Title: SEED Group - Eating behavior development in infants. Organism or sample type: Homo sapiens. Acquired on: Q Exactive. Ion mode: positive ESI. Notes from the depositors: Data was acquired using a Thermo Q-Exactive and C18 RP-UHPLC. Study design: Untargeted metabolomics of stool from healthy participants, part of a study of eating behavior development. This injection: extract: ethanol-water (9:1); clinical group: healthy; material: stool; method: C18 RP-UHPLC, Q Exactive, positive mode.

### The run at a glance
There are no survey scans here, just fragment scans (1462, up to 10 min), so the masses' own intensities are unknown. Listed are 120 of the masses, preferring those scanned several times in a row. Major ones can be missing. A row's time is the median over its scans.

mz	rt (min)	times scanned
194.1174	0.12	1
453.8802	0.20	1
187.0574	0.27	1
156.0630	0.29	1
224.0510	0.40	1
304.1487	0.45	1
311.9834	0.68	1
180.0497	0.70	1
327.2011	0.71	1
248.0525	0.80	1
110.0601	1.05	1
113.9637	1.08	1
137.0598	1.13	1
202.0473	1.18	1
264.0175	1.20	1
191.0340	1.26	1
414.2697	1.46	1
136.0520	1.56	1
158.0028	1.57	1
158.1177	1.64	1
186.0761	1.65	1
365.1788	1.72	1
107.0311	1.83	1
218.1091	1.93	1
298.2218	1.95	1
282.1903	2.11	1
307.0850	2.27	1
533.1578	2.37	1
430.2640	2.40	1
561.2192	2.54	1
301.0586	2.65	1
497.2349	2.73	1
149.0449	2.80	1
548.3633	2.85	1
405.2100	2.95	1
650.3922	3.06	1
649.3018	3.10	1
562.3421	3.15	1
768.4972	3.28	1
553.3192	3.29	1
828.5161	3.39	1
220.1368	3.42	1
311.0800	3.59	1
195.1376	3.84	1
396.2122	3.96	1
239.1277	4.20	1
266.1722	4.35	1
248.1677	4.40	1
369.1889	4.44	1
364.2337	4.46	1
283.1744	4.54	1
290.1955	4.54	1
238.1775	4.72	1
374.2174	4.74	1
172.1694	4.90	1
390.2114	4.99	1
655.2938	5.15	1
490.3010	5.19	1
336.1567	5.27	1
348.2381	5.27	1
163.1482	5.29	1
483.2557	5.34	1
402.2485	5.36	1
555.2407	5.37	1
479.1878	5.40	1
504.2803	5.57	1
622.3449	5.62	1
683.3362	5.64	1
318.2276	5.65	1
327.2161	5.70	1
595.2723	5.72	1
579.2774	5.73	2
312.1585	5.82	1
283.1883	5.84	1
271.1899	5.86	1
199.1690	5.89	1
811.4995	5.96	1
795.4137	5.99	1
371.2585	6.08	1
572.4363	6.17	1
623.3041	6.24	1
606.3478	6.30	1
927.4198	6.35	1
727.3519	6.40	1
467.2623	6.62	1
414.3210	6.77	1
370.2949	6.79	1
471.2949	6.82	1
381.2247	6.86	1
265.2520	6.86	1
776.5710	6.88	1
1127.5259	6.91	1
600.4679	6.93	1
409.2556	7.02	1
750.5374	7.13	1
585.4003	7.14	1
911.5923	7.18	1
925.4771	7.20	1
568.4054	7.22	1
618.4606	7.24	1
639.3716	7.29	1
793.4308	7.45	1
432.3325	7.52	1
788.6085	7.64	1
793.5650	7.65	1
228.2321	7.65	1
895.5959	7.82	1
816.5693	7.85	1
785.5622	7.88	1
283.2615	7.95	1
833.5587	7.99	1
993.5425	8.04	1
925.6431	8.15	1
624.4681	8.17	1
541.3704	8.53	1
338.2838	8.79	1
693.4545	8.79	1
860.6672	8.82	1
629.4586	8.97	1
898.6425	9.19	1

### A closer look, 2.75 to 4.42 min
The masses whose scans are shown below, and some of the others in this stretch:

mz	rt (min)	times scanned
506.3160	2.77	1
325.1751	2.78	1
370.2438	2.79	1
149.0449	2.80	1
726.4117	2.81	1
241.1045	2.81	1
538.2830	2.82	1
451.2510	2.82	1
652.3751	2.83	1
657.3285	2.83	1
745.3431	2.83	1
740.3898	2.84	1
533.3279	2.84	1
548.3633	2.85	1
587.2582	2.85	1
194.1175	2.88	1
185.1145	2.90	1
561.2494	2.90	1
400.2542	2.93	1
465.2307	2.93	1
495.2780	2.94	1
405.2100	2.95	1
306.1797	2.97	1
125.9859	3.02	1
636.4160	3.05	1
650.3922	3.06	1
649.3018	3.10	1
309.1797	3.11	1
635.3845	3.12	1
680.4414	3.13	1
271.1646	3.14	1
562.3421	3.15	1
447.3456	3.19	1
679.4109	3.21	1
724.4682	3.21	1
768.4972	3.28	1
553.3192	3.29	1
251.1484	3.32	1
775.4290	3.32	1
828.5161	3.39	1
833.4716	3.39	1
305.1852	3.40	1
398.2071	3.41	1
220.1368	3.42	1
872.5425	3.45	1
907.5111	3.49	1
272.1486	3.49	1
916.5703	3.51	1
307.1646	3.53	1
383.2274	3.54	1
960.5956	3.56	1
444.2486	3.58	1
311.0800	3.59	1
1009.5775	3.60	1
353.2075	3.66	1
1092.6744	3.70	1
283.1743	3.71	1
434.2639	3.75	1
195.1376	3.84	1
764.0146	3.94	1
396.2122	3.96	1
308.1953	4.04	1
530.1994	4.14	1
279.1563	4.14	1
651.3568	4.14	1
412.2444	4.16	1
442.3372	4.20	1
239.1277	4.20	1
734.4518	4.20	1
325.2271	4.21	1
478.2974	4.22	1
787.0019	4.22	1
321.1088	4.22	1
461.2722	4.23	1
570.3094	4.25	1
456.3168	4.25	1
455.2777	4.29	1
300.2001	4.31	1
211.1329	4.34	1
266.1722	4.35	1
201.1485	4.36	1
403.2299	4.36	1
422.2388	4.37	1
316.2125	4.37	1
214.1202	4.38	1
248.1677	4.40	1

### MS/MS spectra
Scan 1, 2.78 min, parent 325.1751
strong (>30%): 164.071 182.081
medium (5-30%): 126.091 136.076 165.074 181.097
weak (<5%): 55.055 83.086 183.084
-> The ion is C16H25N2O5+. This scan alone may not settle the call. Estimated probability 0.92.
Peaks:
  m/z 83.086 C6H11+
  m/z 126.091 C7H12NO+
  m/z 136.076 C8H10NO+
  m/z 164.071 C9H10NO2+
  m/z 181.097 C9H13N2O2+
  m/z 182.081 C9H12NO3+

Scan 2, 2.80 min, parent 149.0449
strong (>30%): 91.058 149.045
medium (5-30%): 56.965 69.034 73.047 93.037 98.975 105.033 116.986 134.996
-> Tentative composition C5H9O5+. The call may need more than this one scan. Much of the strong signal is not assigned to this ion.

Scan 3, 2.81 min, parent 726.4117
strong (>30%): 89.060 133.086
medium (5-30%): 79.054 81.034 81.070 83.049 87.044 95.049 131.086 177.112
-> C30H64NO18+; most likely C30H60O18 as [M+NH4]+. No structure assigned. Estimated probability 0.84. Class: Organooxygen compounds.
Peaks:
  m/z 79.054 C6H7+
  m/z 81.034 C5H5O+
  m/z 81.070 C6H9+
  m/z 83.049 C5H7O+
  m/z 87.044 C4H7O2+
  m/z 89.060 C4H9O2+
  m/z 95.049 C6H7O+
  m/z 131.086 C10H11+
  m/z 177.112 C8H17O4+
Ranked candidates for C30H60O18 [M+NH4]+:
  OCCOCCOCCOCCOCCOCCOCCOCCOCCOCCOCCOCCOC1OC(CO)C(O)C(O)C1O (in silico): 18%
  none of these: 82%

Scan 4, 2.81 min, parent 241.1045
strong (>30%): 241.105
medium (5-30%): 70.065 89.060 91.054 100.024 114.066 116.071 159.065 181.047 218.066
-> Low-mass fragments fit 116.071 C5H10NO2+, 114.066 C4H8N3O+, 91.054 C7H7+, 89.060 C4H9O2+, 70.065 C4H8N+. Commonly read as 91.054 (benzyl or tropylium), 89.060 (polyethylene glycol unit), 70.065 (proline immonium), though other structures fit. Formula: undetermined. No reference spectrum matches.

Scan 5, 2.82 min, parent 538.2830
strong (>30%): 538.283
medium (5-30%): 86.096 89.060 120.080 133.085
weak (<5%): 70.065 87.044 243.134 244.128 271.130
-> Tentative composition C22H45NNaO12+. Another ion of the same compound would help confirm this. Estimated probability 0.81.
Peaks:
  m/z 70.065 C4H8N+
  m/z 86.096 C5H12N+
  m/z 87.044 C4H7O2+
  m/z 89.060 C4H9O2+
  m/z 120.080 C8H10N+
  m/z 538.283 C22H45NNaO12+ precursor

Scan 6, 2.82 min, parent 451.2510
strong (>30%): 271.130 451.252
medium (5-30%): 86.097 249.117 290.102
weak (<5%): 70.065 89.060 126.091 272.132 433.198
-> The ion is C19H40NaO10+. Another ion of the same compound would help confirm this.

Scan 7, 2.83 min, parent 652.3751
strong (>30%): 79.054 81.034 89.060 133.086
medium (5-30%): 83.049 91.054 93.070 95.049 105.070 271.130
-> C27H58NO16+; most likely C27H54O16 as [M+NH4]+. No structure assigned. Estimated probability 0.87. Class: Organooxygen compounds. This scan alone may not settle the call.
Peaks:
  m/z 79.054 C6H7+
  m/z 81.034 C5H5O+
  m/z 83.049 C5H7O+
  m/z 89.060 C4H9O2+
  m/z 91.054 C7H7+
  m/z 93.070 C7H9+
  m/z 95.049 C6H7O+
  m/z 105.070 C8H9+
Ranked candidates for C27H54O16 [M+NH4]+:
  OCCOCCOCCOCCOCCOCCOCCOCCOCCOCCOCCOC1OCC(O)C(O)C1O (in silico): 11%
  none of these: 89%

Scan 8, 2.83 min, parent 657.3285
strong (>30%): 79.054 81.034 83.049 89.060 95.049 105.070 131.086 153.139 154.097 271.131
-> Appears at about the same time as scan 7, and the two masses fit one molecule, C27H54O16, as [M+NH4]+ there and [M+Na]+ here. That would make the ion C27H54NaO16+.
Peaks:
  m/z 79.054 C6H7+
  m/z 81.034 C5H5O+
  m/z 83.049 C5H7O+
  m/z 89.060 C4H9O2+
  m/z 95.049 C6H7O+
  m/z 105.070 C8H9+
  m/z 131.086 C10H11+

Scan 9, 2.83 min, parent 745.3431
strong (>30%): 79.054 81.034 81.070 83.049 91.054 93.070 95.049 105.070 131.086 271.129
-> Tentative formulas, best first: C39H53O14+ 0.76. The first would be C39H52O14 as [M+H]+. Assuming C39H53O14+: assigned product ions: 131.086 C10H11+, 105.070 C8H9+, 95.049 C6H7O+, 93.070 C7H9+, 91.054 C7H7+, 83.049 C5H7O+, 81.070 C6H9+, 81.034 C5H5O+, 79.054 C6H7+. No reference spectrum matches.

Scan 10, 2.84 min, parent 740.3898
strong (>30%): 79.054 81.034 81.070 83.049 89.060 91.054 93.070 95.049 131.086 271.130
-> Low-mass fragments fit 131.086 C10H11+, 95.049 C6H7O+, 93.070 C7H9+, 91.054 C7H7+, 89.060 C4H9O2+, 83.049 C5H7O+, 81.070 C6H9+, 81.034 C5H5O+, 79.054 C6H7+. Commonly read as 91.054 (benzyl or tropylium), 89.060 (polyethylene glycol unit), though other structures fit. Formula: undetermined. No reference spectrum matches.

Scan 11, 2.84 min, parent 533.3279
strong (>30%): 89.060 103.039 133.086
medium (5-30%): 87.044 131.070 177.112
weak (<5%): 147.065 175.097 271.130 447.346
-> Low-mass fragments fit 131.070 C6H11O3+, 103.039 C4H7O3+, 89.060 C4H9O2+, 87.044 C4H7O2+. Commonly read as 89.060 (polyethylene glycol unit), though other structures fit. Formula: undetermined. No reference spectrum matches.

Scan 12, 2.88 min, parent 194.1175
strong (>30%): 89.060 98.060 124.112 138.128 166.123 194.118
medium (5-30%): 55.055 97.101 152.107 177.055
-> Tentative composition C11H16NO2+. Estimated probability 0.74.
Peaks:
  m/z 55.055 C4H7+
  m/z 97.101 C7H13+
  m/z 98.060 C5H8NO+
  m/z 124.112 C8H14N+
  m/z 138.128 C9H16N+
  m/z 152.107 C9H14NO+
  m/z 166.123 C10H16NO+
  m/z 194.118 C11H16NO2+ precursor

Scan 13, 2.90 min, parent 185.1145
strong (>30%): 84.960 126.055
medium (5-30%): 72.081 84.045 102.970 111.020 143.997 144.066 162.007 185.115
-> The ion is C8H18NaO3+. Another ion of the same compound would help confirm this. Much of the strong signal is not assigned to this ion.

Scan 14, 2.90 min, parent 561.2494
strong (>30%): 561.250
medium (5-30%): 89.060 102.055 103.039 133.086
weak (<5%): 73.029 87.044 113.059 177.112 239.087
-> Tentative formulas, best first: C21H41N2O15+ 0.82. Assuming C21H41N2O15+: fragments: 239.087 C7H15N2O7+, 177.112 C8H17O4+, 113.059 C6H9O2+, 103.039 C4H7O3+, 102.055 C4H8NO2+, 89.060 C4H9O2+, 87.044 C4H7O2+, 73.029 C3H5O2+. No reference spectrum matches.

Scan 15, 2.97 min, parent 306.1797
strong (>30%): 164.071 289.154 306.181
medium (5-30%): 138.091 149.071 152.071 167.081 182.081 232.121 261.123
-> Tentative composition C16H24N3O3+. Estimated probability 0.59.
Peaks:
  m/z 138.091 C8H12NO+
  m/z 149.071 C8H9N2O+
  m/z 152.071 C8H10NO2+
  m/z 164.071 C9H10NO2+
  m/z 167.081 C8H11N2O2+
  m/z 182.081 C9H12NO3+
  m/z 232.121 C13H16N2O2+•
  m/z 261.123 C14H17N2O3+
  m/z 289.154 C16H21N2O3+
  m/z 306.181 C16H24N3O3+ precursor

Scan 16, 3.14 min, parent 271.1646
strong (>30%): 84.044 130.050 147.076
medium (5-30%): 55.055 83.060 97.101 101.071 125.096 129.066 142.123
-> C13H23N2O4+; most likely C13H22N2O4 as [M+H]+. No structure assigned. Estimated probability 0.92. Class: Carboxylic acids and derivatives.
Peaks:
  m/z 55.055 C4H7+
  m/z 83.060 C4H7N2+
  m/z 84.044 C4H6NO+
  m/z 97.101 C7H13+
  m/z 101.071 C4H9N2O+
  m/z 125.096 C8H13O+
  m/z 129.066 C5H9N2O2+
  m/z 130.050 C5H8NO3+
  m/z 142.123 C8H16NO+
  m/z 147.076 C5H11N2O3+

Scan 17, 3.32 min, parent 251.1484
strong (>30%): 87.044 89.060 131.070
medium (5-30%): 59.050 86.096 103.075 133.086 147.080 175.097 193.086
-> C11H23O6+; most likely C11H22O6 as [M+H]+. No structure assigned. Estimated probability 0.95.
Peaks:
  m/z 59.050 C3H7O+
  m/z 87.044 C4H7O2+
  m/z 89.060 C4H9O2+
  m/z 103.075 C5H11O2+
  m/z 131.070 C6H11O3+
  m/z 147.080 C10H11O+
  m/z 175.097 C8H15O4+
Ranked candidates for C11H22O6 [M+H]+:
  methyl 3-[2-[2-(2-methoxyethoxy)ethoxy]ethoxy]propanoate, COCCOCCOCCOCCC(=O)OC: 11%
  none of these: 89%

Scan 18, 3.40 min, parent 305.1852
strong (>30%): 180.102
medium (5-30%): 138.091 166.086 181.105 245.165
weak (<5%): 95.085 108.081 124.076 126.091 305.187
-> The ion is C17H25N2O3+. Estimated probability 0.98.
Peaks:
  m/z 124.076 C7H10NO+
  m/z 138.091 C8H12NO+
  m/z 166.086 C9H12NO2+
  m/z 180.102 C10H14NO2+
  m/z 245.165 C15H21N2O+
  m/z 305.187 C17H25N2O3+ precursor

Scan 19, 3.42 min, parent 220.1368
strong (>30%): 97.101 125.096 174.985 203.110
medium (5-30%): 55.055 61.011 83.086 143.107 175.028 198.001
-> The ion is C10H22NO2S+. Estimated probability 0.96. Class: Lactones.
Peaks:
  m/z 55.055 C4H7+
  m/z 61.011 C2H5S+
  m/z 83.086 C6H11+
  m/z 97.101 C7H13+
  m/z 125.096 C8H13O+
  m/z 143.107 C8H15O2+
  m/z 203.110 C10H19O2S+

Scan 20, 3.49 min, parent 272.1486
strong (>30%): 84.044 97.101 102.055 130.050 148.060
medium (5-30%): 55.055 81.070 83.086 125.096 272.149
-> Level 3: related to the [M+H-H2O]+ ion of 3-hydroxylauroyl glutamic acid, CCCCCCCCCC(O)CC(=O)NC(CCC(=O)O)C(=O)O, with -C4H8 (-56.0626 Da). Ion formula C13H22NO5+. The link is tentative.
Peaks:
  m/z 55.055 C4H7+
  m/z 81.070 C6H9+
  m/z 83.086 C6H11+
  m/z 84.044 C4H6NO+
  m/z 97.101 C7H13+
  m/z 102.055 C4H8NO2+
  m/z 125.096 C8H13O+
  m/z 130.050 C5H8NO3+
  m/z 148.060 C5H10NO4+
  m/z 272.149 C13H22NO5+ precursor

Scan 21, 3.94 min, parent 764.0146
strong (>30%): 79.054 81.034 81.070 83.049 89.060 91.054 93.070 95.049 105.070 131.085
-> Low-mass fragments fit 131.085 C10H11+, 105.070 C8H9+, 95.049 C6H7O+, 93.070 C7H9+, 91.054 C7H7+, 89.060 C4H9O2+, 83.049 C5H7O+, 81.070 C6H9+, 81.034 C5H5O+, 79.054 C6H7+. Commonly read as 91.054 (benzyl or tropylium), 89.060 (polyethylene glycol unit), though other structures fit. Formula: undetermined. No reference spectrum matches.

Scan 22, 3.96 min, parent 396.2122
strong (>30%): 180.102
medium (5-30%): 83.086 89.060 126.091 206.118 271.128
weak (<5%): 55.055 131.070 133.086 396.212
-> Tentative formulas, best first: C19H30N3O6+ 0.53. The first would be C19H29N3O6 as [M+H]+. Assuming C19H30N3O6+: peaks explained: 271.128 C12H19N2O5+, 206.118 C12H16NO2+, 180.102 C10H14NO2+, 131.070 C6H11O3+, 126.091 C7H12NO+, 89.060 C4H9O2+, 83.086 C6H11+. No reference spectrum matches.

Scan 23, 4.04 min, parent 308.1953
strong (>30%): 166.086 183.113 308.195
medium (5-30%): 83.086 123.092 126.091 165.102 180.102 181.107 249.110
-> Tentative composition C16H26N3O3+. Estimated probability 0.66.
Peaks:
  m/z 83.086 C6H11+
  m/z 123.092 C7H11N2+
  m/z 126.091 C7H12NO+
  m/z 165.102 C9H13N2O+
  m/z 166.086 C9H12NO2+
  m/z 180.102 C10H14NO2+
  m/z 183.113 C9H15N2O2+
  m/z 308.195 C16H26N3O3+ precursor

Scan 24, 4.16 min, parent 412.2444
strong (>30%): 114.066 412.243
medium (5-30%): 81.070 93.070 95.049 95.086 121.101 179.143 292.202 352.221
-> Low-mass fragments fit 121.101 C9H13+, 114.066 C4H8N3O+, 95.086 C7H11+, 95.049 C6H7O+, 93.070 C7H9+, 81.070 C6H9+. Tentative formulas, best first: C20H34N3O6+ 0.33. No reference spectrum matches.

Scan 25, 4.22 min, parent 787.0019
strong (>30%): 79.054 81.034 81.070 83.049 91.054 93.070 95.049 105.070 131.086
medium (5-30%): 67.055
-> Low-mass fragments fit 131.086 C10H11+, 105.070 C8H9+, 95.049 C6H7O+, 93.070 C7H9+, 91.054 C7H7+, 83.049 C5H7O+, 81.070 C6H9+, 81.034 C5H5O+, 79.054 C6H7+, 67.055 C5H7+. Commonly read as 91.054 (benzyl or tropylium), though other structures fit. Formula: undetermined. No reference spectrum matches.

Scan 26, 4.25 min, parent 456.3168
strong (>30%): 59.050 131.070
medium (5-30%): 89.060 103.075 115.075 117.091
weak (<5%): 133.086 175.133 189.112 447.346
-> C21H46NO9+; most likely C21H42O9 as [M+NH4]+. No structure assigned. Estimated probability 0.98. Class: Organooxygen compounds.
Peaks:
  m/z 59.050 C3H7O+
  m/z 89.060 C4H9O2+
  m/z 103.075 C5H11O2+
  m/z 115.075 C6H11O2+
  m/z 117.091 C6H13O2+
  m/z 131.070 C6H11O3+
Ranked candidates for C21H42O9 [M+NH4]+:
  CC(O)COC(C)COC(C)COC(C)COC(C)COC(C)COC(C)C(=O)O (in silico): 15%
  CC(O)COC(C)COC(C)COC(C)COC(C)COC(C)COCCC(=O)O: 5%
  none of these: 80%

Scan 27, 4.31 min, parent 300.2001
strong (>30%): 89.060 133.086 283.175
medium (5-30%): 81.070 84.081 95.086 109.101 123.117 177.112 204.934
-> Tentative composition C12H30NO7+. This scan alone may not settle the call. Estimated probability 0.80.
Peaks:
  m/z 81.070 C6H9+
  m/z 89.060 C4H9O2+
  m/z 95.086 C7H11+
  m/z 109.101 C8H13+
  m/z 123.117 C9H15+
  m/z 283.175 C12H27O7+

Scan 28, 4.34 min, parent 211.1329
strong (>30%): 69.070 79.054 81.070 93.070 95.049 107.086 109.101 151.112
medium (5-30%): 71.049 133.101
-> Neutral losses: C2H4O2 to 151.112. Low-mass fragments fit 151.112 C10H15O+, 109.101 C8H13+, 107.086 C8H11+, 95.049 C6H7O+, 93.070 C7H9+, 81.070 C6H9+, 79.054 C6H7+, 71.049 C4H7O+, 69.070 C5H9+. Formula: undetermined. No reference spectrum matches.

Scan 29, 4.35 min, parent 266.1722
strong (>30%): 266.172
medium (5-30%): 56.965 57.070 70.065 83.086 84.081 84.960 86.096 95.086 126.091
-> The ion is C13H25NNaO3+. Another ion of the same compound would help confirm this. Estimated probability 0.91.
Peaks:
  m/z 57.070 C4H9+
  m/z 70.065 C4H8N+
  m/z 83.086 C6H11+
  m/z 84.081 C5H10N+
  m/z 86.096 C5H12N+
  m/z 95.086 C7H11+
  m/z 126.091 C7H12NO+
  m/z 266.172 C13H25NNaO3+ precursor

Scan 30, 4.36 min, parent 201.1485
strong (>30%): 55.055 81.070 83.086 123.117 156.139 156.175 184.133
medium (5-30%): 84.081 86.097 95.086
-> Low-mass fragments fit 156.139 C9H18NO+, 123.117 C9H15+, 95.086 C7H11+, 83.086 C6H11+, 81.070 C6H9+, 55.055 C4H7+. Formula: undetermined. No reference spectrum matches.

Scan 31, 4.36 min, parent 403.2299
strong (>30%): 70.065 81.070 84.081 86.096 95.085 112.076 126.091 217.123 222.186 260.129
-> Low-mass fragments fit 126.091 C7H12NO+, 112.076 C6H10NO+, 95.085 C7H11+, 86.096 C5H12N+, 84.081 C5H10N+, 81.070 C6H9+, 70.065 C4H8N+. Commonly read as 86.096 (leucine or isoleucine immonium), 84.081 (lysine or pipecolate immonium), 70.065 (proline immonium), though other structures fit. Formula: undetermined. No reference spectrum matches.

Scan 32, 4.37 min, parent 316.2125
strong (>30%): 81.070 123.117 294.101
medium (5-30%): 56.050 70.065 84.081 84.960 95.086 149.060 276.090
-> Tentative composition C16H30NO5+. This scan alone may not settle the call. Estimated probability 0.78.
Peaks:
  m/z 56.050 C3H6N+
  m/z 70.065 C4H8N+
  m/z 81.070 C6H9+
  m/z 84.081 C5H10N+
  m/z 95.086 C7H11+
  m/z 123.117 C9H15+
  m/z 149.060 C9H9O2+

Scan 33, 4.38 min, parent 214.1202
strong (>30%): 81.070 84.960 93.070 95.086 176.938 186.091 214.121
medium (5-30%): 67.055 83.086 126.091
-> [M+Na]+ of C12H17NO; best candidate, uncertain: DEET, CCN(CC)C(=O)c1cccc(C)c1. Another ion of the same compound would help confirm this. Estimated probability 0.53.
Peaks:
  m/z 67.055 C5H7+
  m/z 81.070 C6H9+
  m/z 83.086 C6H11+
  m/z 93.070 C7H9+
  m/z 95.086 C7H11+
  m/z 126.091 C7H12NO+
  m/z 214.121 C12H17NNaO+ precursor

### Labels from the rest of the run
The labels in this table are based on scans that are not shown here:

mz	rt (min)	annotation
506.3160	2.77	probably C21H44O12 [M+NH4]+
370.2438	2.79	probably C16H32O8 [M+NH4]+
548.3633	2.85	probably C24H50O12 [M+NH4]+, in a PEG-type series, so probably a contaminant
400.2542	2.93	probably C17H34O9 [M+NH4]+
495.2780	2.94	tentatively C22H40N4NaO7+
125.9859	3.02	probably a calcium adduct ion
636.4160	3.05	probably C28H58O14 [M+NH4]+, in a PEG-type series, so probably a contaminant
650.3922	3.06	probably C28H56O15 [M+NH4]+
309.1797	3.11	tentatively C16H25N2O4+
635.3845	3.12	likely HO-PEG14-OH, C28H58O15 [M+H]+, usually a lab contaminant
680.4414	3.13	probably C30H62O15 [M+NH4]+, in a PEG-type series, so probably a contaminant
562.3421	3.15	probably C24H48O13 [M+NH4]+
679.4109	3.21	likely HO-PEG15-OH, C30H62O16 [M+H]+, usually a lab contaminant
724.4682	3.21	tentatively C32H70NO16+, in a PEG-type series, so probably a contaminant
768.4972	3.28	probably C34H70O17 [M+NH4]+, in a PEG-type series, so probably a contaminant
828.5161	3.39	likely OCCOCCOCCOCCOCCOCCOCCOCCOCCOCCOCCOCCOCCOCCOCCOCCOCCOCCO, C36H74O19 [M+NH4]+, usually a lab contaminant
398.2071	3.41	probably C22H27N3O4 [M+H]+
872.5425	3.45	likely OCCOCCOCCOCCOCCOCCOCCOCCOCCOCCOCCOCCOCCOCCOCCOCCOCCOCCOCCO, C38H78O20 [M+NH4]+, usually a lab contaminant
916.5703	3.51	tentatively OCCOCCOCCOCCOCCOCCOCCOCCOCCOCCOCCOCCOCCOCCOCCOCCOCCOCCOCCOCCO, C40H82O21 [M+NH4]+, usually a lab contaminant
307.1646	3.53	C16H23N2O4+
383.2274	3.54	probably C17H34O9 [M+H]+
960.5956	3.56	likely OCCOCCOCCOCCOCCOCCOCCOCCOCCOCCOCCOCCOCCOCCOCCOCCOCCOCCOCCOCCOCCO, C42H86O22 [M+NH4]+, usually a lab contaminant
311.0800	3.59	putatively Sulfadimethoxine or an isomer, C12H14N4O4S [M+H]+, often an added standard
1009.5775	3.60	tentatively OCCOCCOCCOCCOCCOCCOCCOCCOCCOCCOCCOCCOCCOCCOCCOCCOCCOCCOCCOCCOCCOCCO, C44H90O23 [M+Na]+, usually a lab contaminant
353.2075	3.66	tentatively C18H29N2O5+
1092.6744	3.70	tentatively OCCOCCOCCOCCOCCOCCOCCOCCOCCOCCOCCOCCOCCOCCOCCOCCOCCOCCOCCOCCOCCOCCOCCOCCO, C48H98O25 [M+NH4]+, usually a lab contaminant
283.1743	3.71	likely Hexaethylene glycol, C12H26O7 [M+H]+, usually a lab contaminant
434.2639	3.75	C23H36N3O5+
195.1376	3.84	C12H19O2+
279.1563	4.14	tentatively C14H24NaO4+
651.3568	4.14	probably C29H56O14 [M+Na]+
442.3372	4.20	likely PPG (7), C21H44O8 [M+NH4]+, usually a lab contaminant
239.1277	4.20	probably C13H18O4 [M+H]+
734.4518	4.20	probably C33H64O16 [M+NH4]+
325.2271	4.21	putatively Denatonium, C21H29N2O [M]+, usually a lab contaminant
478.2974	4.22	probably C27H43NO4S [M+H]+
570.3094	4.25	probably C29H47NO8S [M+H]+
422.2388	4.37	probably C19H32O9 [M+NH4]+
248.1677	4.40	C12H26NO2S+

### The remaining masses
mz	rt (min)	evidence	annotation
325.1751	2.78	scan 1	probably C16H25N2O5+
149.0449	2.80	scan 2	tentatively C5H9O5+ (the spectrum may be mixed)
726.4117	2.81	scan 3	probably C30H60O18 [M+NH4]+, in a PEG-type series, so probably a contaminant
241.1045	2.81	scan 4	unlabelled
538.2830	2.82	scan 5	tentatively C22H45NNaO12+
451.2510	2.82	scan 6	probably C19H40NaO10+
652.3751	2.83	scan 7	probably C27H54O16 [M+NH4]+
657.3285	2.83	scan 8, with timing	probably [M+Na]+ of the molecule that gives 652.3751 (C27H54O16)
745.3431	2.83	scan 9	unlabelled
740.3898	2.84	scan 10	unlabelled
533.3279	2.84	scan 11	unlabelled
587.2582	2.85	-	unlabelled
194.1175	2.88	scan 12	tentatively C11H16NO2+
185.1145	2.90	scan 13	probably C8H18NaO3+ (the spectrum may be mixed)
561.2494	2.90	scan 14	unlabelled
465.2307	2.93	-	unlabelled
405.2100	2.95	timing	probably [M+Na]+ of the molecule that gives 400.2542 (C17H34O9)
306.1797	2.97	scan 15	tentatively C16H24N3O3+
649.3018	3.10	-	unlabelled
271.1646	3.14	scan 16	probably C13H22N2O4 [M+H]+
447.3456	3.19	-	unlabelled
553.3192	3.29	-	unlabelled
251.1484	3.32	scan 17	probably C11H22O6 [M+H]+
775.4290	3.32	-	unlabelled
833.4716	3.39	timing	probably [M+Na]+ of the molecule that gives 828.5161 (C36H74O19), usually a lab contaminant
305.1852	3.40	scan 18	C17H25N2O3+
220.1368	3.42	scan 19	C10H22NO2S+
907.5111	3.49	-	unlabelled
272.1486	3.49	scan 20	C13H22NO5+
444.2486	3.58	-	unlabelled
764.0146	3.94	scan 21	unlabelled
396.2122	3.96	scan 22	unlabelled
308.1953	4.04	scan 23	tentatively C16H26N3O3+
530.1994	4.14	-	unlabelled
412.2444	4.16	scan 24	unlabelled
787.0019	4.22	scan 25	unlabelled
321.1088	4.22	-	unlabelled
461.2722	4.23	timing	probably [M+Na]+ of the molecule that gives 456.3168 (C21H42O9)
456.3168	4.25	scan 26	probably C21H42O9 [M+NH4]+
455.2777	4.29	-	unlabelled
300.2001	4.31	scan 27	tentatively C12H30NO7+
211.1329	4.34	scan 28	unlabelled
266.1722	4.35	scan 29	probably C13H25NNaO3+
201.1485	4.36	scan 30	unlabelled
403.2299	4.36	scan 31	unlabelled
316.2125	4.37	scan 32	tentatively C16H30NO5+
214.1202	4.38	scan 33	tentatively DEET, C12H17NO [M+Na]+

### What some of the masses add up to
- At 2.83 min, 2 masses probably come from one molecule, C27H54O16: 652.3751 [M+NH4]+ and 657.3285 [M+Na]+.
- At 2.93 min, 2 masses probably come from one molecule, C17H34O9: 400.2542 [M+NH4]+ and 405.2100 [M+Na]+.
- At 3.39 min, 2 masses probably come from one molecule, likely OCCOCCOCCOCCOCCOCCOCCOCCOCCOCCOCCOCCOCCOCCOCCOCCOCCOCCO (C36H74O19), usually a lab contaminant: 828.5161 [M+NH4]+ and 833.4716 [M+Na]+.
- At 4.25 min, 2 masses probably come from one molecule, C21H42O9: 456.3168 [M+NH4]+ and 461.2722 [M+Na]+.